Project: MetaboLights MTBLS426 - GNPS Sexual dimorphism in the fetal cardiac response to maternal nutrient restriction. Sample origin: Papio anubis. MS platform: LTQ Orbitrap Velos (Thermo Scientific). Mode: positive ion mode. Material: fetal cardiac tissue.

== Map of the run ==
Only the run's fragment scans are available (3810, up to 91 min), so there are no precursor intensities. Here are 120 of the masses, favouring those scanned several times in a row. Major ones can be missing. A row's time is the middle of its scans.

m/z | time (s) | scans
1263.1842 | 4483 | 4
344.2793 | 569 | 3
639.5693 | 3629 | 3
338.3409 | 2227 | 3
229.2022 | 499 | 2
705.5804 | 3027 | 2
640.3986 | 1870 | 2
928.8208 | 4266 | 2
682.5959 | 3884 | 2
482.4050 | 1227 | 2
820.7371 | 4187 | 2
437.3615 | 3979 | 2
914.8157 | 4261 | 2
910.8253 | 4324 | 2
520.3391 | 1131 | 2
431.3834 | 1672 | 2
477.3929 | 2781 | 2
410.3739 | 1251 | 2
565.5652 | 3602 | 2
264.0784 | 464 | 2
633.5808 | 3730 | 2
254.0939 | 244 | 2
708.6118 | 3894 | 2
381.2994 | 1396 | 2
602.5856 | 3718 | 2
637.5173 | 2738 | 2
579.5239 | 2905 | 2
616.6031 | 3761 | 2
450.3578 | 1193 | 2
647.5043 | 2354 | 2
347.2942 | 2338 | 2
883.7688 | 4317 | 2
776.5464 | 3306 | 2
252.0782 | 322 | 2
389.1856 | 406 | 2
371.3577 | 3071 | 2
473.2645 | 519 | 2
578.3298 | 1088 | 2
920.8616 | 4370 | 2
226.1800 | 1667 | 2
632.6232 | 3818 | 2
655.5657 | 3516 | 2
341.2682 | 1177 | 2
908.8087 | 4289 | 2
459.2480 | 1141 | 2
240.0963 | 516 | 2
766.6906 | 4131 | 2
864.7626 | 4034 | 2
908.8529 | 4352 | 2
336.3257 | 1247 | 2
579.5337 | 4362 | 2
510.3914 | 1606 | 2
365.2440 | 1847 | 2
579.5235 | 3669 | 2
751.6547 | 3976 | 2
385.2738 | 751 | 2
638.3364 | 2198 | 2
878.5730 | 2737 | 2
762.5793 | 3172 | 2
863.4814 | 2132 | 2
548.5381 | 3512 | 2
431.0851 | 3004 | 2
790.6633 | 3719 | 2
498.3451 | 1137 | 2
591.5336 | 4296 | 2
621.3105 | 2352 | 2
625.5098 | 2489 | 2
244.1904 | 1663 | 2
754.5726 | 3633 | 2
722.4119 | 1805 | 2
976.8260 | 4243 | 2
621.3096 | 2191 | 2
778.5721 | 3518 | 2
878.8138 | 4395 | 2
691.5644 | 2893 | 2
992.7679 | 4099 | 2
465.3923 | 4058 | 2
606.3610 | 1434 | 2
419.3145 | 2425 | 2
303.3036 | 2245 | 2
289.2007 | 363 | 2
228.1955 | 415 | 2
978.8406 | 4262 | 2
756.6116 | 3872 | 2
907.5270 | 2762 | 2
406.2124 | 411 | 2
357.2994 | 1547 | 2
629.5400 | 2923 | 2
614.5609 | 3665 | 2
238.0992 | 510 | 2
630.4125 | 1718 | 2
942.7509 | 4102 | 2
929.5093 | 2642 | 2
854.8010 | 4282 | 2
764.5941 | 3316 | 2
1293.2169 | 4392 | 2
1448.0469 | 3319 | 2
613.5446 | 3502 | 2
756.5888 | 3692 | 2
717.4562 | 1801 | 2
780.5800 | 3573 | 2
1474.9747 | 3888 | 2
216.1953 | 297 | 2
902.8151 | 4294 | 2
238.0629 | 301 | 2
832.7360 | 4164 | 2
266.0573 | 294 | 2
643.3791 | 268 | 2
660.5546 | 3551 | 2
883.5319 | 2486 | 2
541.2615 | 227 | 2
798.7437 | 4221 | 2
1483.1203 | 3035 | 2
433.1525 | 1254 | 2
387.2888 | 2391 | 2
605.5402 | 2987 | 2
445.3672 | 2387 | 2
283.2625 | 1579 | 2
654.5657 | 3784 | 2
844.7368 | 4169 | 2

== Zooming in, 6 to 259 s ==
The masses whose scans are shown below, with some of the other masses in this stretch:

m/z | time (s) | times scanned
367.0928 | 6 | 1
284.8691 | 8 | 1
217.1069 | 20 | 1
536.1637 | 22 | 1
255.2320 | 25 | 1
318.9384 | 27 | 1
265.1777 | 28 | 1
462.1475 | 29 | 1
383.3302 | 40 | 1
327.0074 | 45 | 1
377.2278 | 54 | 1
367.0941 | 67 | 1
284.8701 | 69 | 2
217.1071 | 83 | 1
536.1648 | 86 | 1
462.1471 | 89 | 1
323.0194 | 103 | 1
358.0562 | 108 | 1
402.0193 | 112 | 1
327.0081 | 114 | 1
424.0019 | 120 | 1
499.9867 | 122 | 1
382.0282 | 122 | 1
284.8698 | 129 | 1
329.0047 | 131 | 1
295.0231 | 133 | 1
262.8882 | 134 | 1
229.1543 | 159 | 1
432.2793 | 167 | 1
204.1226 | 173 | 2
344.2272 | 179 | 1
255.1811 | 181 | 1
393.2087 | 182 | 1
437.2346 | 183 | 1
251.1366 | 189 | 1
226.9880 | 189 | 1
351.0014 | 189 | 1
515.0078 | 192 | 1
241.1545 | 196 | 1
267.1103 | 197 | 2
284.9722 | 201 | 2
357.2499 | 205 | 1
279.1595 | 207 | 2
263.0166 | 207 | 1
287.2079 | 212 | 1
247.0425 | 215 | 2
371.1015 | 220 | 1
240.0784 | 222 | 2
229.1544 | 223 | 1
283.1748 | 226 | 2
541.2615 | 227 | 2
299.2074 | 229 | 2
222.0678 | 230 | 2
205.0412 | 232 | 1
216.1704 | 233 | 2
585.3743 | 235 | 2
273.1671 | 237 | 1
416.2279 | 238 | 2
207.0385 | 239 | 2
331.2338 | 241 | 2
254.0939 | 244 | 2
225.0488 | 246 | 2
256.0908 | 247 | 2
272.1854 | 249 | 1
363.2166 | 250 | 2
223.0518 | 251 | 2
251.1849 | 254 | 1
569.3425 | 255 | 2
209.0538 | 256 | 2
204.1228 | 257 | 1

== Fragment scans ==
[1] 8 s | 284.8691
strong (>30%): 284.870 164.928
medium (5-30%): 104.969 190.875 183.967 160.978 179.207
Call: Likely inorganic or metal-containing ion.

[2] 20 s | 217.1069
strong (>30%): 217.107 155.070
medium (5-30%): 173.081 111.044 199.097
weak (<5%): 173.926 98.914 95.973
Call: Tentative composition C10H17O5+. The call may need more than this one scan.
Peak assignments:
m/z 217.107 precursor
m/z 199.097 C10H15O4+ (H2O lost)
m/z 173.081 C8H13O4+ (C2H4O lost)
m/z 155.070 C8H11O3+ (C2H6O2 lost)
m/z 111.044 C6H7O2+
Ranked candidates:
bis(2-hydroxyethyl) hexanedioate, O=C(CCCCC(=O)OCCO)OCCO as [M+H-H2O]+ 0.10
Lactone G (AA-DEG), O=C1CCCCC(=O)OCCOCCO1 as [M+H]+ 0.10
6-[2-(2-hydroxyethoxy)ethoxy]-6-oxohexanoic acid, O=C(O)CCCCC(=O)OCCOCCO as [M+H-H2O]+ 0.07
something else 0.73

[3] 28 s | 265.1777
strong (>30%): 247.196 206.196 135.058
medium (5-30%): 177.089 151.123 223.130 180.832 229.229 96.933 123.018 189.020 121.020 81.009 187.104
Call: Neutral losses: C3H6 to 223.130.

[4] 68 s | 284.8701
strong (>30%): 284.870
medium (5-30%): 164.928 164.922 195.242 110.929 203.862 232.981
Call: Likely inorganic or metal-containing ion.

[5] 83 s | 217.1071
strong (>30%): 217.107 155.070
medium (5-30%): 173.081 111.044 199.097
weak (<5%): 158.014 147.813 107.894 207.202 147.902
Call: Formula candidates: C10H17O5+ 0.89. If right, neutral C10H16O5, [M+H]+. Under C10H17O5+: fragment formulas: 199.097 C10H15O4+, 173.081 C8H13O4+, 155.070 C8H11O3+, 111.044 C6H7O2+. Neutral losses: H2O to 199.097.

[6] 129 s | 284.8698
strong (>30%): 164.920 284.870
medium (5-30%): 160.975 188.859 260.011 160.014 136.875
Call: Likely inorganic or metal-containing ion.

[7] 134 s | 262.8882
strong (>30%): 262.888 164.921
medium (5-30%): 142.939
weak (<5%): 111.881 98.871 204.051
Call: Likely inorganic or metal-containing ion.

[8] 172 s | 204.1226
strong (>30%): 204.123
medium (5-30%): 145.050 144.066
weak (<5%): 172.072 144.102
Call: Composition C9H18NO4+; not identified further.
Peak assignments:
m/z 204.123 precursor
m/z 145.050 C6H9O4+ (C3H9N lost)
m/z 144.102 C7H14NO2+ (C2H4O2 lost)
m/z 144.066 C6H10NO3+ (C3H8O lost)

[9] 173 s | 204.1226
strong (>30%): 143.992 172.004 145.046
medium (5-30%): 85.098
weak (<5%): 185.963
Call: Tentative composition C9H18NO4+. Some main peaks are unassigned, so the spectrum may be mixed.

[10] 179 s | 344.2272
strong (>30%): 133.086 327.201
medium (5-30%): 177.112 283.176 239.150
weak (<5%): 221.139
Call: C14H30O8, seen as [M+NH4]+; assigned to heptaethylene glycol, OCCOCCOCCOCCOCCOCCOCCO. Class: Organooxygen compounds.
Peak assignments:
m/z 327.201 C14H31O8+ (NH3 lost)
m/z 283.176 C12H27O7+ from *OCCOCCOCCOCCOCCOCCO
m/z 239.150 C10H23O6+ from *OCCOCCOCCOCCOCCO
m/z 177.112 C8H17O4+ from *CCOCCOCCOCCO
m/z 133.086 C6H13O3+ from *CCOCCOCCO
Ranked candidates for C14H30O8 [M+NH4]+:
heptaethylene glycol, OCCOCCOCCOCCOCCOCCOCCO 0.99
something else 0.01

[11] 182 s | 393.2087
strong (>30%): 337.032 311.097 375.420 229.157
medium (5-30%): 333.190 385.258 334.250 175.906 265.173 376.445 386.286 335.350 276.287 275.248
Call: Tentative composition C16H34NaO9+. This ion alone may not settle the call. Some main peaks are unassigned, so the spectrum may be mixed.

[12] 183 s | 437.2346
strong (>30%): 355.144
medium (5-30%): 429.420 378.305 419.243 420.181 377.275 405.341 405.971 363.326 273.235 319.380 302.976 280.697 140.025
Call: Tentative composition C18H38NaO10+. This ion alone may not settle the call. Some main peaks are unassigned, so the spectrum may be mixed.

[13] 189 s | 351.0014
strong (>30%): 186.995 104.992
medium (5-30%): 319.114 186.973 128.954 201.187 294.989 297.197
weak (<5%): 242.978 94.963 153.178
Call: Reads as salt cluster ion (C8H12O8Na5+).

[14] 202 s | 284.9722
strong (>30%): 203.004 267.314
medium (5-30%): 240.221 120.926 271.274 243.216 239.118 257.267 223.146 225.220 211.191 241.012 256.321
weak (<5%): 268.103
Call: Likely inorganic or metal-containing ion. This scan alone may not settle the call.

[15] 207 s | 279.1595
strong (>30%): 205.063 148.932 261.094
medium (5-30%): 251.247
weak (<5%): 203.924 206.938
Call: Tentative composition C16H23O4+. This scan alone may not settle the call. Some main peaks are unassigned, so the spectrum may be mixed.

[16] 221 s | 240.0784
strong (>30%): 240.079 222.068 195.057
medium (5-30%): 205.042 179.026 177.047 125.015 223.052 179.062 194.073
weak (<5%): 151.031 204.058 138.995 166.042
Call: Ion C12H15ClNO2+, likely [M+H]+ of C12H14ClNO2; structure open. Class: Benzene and substituted derivatives.
Peak assignments:
m/z 240.079 precursor
m/z 223.052 C12H12ClO2+ (NH3 lost)
m/z 222.068 C12H13ClNO+ (H2O lost)
m/z 205.042 C12H10ClO+ (H2O + NH3 lost)
m/z 204.058 C12H11ClN+ (2 H2O lost)
m/z 195.057 C11H12ClO+ (CH3NO lost)
m/z 194.073 C11H13ClN+ (CH2O2 lost)
m/z 179.062 C11H12Cl+ (CH3NO2 lost)
m/z 179.026 C10H8ClO+ (C2H7NO lost)
m/z 177.047 C11H10Cl+ (CH5NO2 lost)
m/z 166.042 C9H9ClN+ (C3H6O2 lost)
m/z 151.031 C9H8Cl+ (C3H7NO2 lost)
m/z 138.995 C7H4ClO+
m/z 125.015 C7H6Cl+
Ranked candidates for C12H14ClNO2 [M+H]+:
Hydroxynorketamine, NC1(c2ccccc2Cl)CCCC(O)C1=O 0.50
2-amino-2-(2-chlorophenyl)-5-hydroxycyclohexan-1-one, NC1(c2ccccc2Cl)CCC(O)CC1=O 0.05
something else 0.45

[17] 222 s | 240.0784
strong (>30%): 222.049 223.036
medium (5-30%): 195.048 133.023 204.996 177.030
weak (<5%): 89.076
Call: Composition C12H15ClNO2+; not identified further. This scan alone may not settle the call. Some main peaks are unassigned, so the spectrum may be mixed.

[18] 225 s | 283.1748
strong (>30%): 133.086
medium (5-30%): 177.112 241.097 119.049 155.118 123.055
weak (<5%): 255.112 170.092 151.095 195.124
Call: Formula candidates: C12H27O7+ 0.17; C13H23N4O3+ 0.10. Low-mass fragments fit 155.118 C8H15N2O+, 133.086 C6H13O3+, 123.055 C6H7N2O+. Often a marker: 133.086 (polyethylene glycol unit); isomers are possible.

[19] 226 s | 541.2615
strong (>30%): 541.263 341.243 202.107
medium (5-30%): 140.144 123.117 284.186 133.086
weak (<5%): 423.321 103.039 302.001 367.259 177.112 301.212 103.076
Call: Low-mass fragments fit 140.144 C9H18N+, 133.086 C6H13O3+, 123.117 C9H15+, 103.039 C4H7O3+. Often a marker: 133.086 (polyethylene glycol unit); isomers are possible.

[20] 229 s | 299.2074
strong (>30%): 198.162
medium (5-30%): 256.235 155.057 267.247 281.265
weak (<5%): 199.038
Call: Formula candidates: C14H27N4O3+ 0.13.

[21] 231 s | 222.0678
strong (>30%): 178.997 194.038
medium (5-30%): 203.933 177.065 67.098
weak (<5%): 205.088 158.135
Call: Composition C12H13ClNO+; not identified further. This scan alone may not settle the call. Some main peaks are unassigned, so the spectrum may be mixed.

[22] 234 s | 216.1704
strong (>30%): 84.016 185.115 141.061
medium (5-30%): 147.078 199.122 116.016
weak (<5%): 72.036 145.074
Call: Composition C10H22N3O2+; not identified further. This scan alone may not settle the call. Some main peaks are unassigned, so the spectrum may be mixed.

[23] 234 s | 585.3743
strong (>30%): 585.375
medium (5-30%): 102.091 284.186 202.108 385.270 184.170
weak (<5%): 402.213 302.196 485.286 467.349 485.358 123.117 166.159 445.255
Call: Ion C30H53N2O9+, likely [M+H]+ of C30H52N2O9; structure open.
Peak assignments:
m/z 585.375 precursor
m/z 485.358 C26H49N2O6+
m/z 485.286 C24H41N2O8+
m/z 467.349 C26H47N2O5+
m/z 445.255 C21H37N2O8+
m/z 402.213 C19H32NO8+
m/z 385.270 C20H37N2O5+
m/z 302.196 C15H28NO5+
m/z 284.186 C15H26NO4+
m/z 202.108 C9H16NO4+
m/z 184.170 C11H22NO+
m/z 166.159 C11H20N+
m/z 123.117 C9H15+
m/z 102.091 C5H12NO+

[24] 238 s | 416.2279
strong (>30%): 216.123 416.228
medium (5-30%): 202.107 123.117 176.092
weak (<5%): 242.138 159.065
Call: Ion C20H34NO8+, likely [M+H]+ of C20H33NO8; structure open.
Peak assignments:
m/z 416.228 precursor
m/z 242.138 C12H20NO4+
m/z 216.123 C10H18NO4+
m/z 202.107 C9H16NO4+
m/z 176.092 C7H14NO4+
m/z 123.117 C9H15+
Ranked candidates for C20H33NO8 [M+H]+:
COC(=O)CCC(=O)OCCN1C(C)(C)CC(OC(=O)CCC(=O)O)CC1(C)C (in silico) 0.17
something else 0.83

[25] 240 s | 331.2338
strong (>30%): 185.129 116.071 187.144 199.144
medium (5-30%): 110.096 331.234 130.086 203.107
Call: Formula candidates: C15H31N4O4+ 0.74. If right, neutral C15H30N4O4, [M+H]+. Under C15H31N4O4+: fragment formulas: 199.144 C10H19N2O2+, 187.144 C9H19N2O2+, 185.129 C9H17N2O2+, 130.086 C6H12NO2+, 116.071 C5H10NO2+, 110.096 C7H12N+.

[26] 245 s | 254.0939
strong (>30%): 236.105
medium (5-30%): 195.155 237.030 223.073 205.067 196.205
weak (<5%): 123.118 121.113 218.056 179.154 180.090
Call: Composition C13H17ClNO2+; not identified further. This scan alone may not settle the call. Some main peaks are unassigned, so the spectrum may be mixed.

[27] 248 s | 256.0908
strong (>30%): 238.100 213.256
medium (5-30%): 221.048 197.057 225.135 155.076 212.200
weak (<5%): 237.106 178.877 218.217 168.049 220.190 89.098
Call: Tentative composition C13H17ClNO2+. The selected precursor is its M+2 isotope peak.

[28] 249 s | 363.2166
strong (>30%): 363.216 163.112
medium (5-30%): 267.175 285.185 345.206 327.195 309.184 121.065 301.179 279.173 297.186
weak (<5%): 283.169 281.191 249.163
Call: Ion C21H31O5+, likely [M+H]+ of C21H30O5; structure open. Class: Steroids and steroid derivatives.
Peak assignments:
m/z 363.216 precursor
m/z 345.206 C21H29O4+ (H2O lost)
m/z 327.195 C21H27O3+ (2 H2O lost)
m/z 309.184 C21H25O2+ (3 H2O lost)
m/z 301.179 C19H25O3+ (C2H6O2 lost)
m/z 297.186 C20H25O2+
m/z 285.185 C19H25O2+ (C2H6O3 lost)
m/z 283.169 C19H23O2+
m/z 281.191 C20H25O+
m/z 279.173 C20H23O+
m/z 267.175 C19H23O+
m/z 249.163 C19H21+
m/z 163.112 C11H15O+
m/z 121.065 C8H9O+
Ranked candidates for C21H30O5 [M+H]+:
CC12CCC(=O)C=C1CCC1C2C(=O)CC2(C)C1CCC2(O)C(O)CO 0.16
CC(=O)C1C(O)C(O)C2C3CCC4=CC(=O)CCC4(C)C3C(O)CC12C 0.03
CC12CCC(=O)C=C1CCC1C2C(=O)CC2(C)C(C(O)CO)CCC12O 0.03
something else 0.78

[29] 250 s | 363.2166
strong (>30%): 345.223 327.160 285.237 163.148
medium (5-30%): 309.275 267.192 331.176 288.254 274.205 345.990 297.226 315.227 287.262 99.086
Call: Composition C21H31O5+; not identified further. This scan alone may not settle the call. Some main peaks are unassigned, so the spectrum may be mixed.

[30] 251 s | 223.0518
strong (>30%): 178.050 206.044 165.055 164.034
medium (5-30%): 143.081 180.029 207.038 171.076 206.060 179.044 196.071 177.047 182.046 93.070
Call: Composition C12H12ClO2+; not identified further. This scan alone may not settle the call. Some main peaks are unassigned, so the spectrum may be mixed.

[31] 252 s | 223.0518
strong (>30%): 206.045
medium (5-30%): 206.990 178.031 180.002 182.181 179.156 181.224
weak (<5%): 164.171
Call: Composition C12H12ClO2+; not identified further. This scan alone may not settle the call. Some main peaks are unassigned, so the spectrum may be mixed.

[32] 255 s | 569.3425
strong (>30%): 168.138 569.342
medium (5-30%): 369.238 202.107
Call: Formula candidates: C29H49N2O9+ 0.31.

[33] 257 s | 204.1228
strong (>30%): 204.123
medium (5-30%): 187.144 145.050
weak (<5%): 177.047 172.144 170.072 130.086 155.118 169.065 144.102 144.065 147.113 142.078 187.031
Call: Tentative composition C9H18NO4+. This scan alone may not settle the call.

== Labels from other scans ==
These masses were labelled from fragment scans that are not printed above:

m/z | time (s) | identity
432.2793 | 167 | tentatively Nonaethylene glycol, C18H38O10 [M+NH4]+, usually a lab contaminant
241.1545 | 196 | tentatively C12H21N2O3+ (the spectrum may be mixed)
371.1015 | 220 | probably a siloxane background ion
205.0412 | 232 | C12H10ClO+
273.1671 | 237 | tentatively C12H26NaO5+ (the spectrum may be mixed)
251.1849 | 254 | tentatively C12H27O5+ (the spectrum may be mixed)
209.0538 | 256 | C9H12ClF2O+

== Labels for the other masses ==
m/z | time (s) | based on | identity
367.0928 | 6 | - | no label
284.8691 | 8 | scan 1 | probably an inorganic or metal-containing ion
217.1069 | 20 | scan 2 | tentatively C10H17O5+
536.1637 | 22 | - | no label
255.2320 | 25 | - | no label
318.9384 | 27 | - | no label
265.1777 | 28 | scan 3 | no label
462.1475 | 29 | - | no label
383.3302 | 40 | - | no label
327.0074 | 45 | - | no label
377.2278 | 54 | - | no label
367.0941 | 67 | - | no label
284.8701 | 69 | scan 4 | probably an inorganic or metal-containing ion
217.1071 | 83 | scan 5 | no label
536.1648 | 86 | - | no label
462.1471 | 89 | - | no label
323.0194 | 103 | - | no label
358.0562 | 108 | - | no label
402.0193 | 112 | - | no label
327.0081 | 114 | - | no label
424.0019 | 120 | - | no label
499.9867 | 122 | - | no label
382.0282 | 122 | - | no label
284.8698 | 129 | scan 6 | probably an inorganic or metal-containing ion
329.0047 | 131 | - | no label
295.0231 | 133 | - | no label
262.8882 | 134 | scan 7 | probably an inorganic or metal-containing ion
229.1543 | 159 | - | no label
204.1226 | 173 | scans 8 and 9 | C9H18NO4+
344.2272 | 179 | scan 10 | heptaethylene glycol, C14H30O8 [M+NH4]+, usually a lab contaminant
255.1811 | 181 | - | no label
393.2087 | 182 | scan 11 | tentatively C16H34NaO9+ (the spectrum may be mixed)
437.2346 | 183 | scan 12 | tentatively C18H38NaO10+ (the spectrum may be mixed)
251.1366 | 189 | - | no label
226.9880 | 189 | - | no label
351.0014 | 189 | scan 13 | probably a salt cluster ion
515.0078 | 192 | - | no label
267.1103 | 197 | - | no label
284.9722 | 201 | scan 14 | probably an inorganic or metal-containing ion
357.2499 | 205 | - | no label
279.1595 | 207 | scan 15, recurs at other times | tentatively C16H23O4+ (the spectrum may be mixed) (perhaps background, or a peak's tail)
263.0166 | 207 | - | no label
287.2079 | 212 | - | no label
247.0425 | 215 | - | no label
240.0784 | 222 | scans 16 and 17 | probably C12H14ClNO2 [M+H]+
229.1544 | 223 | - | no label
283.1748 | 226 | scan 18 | no label
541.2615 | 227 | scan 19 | no label
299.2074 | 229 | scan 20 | no label
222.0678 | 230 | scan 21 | probably C12H13ClNO+ (the spectrum may be mixed)
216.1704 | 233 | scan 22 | probably C10H22N3O2+ (the spectrum may be mixed)
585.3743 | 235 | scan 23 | probably C30H52N2O9 [M+H]+
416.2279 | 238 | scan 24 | probably C20H33NO8 [M+H]+
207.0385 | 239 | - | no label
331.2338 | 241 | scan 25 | no label
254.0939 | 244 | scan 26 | probably C13H17ClNO2+ (the spectrum may be mixed)
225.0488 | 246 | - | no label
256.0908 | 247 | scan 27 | perhaps an isotope peak of C13H17ClNO2+
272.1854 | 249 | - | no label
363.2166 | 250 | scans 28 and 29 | probably C21H30O5 [M+H]+
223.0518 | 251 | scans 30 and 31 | probably C12H12ClO2+ (the spectrum may be mixed)
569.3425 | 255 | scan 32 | no label
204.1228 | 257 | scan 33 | tentatively C9H18NO4+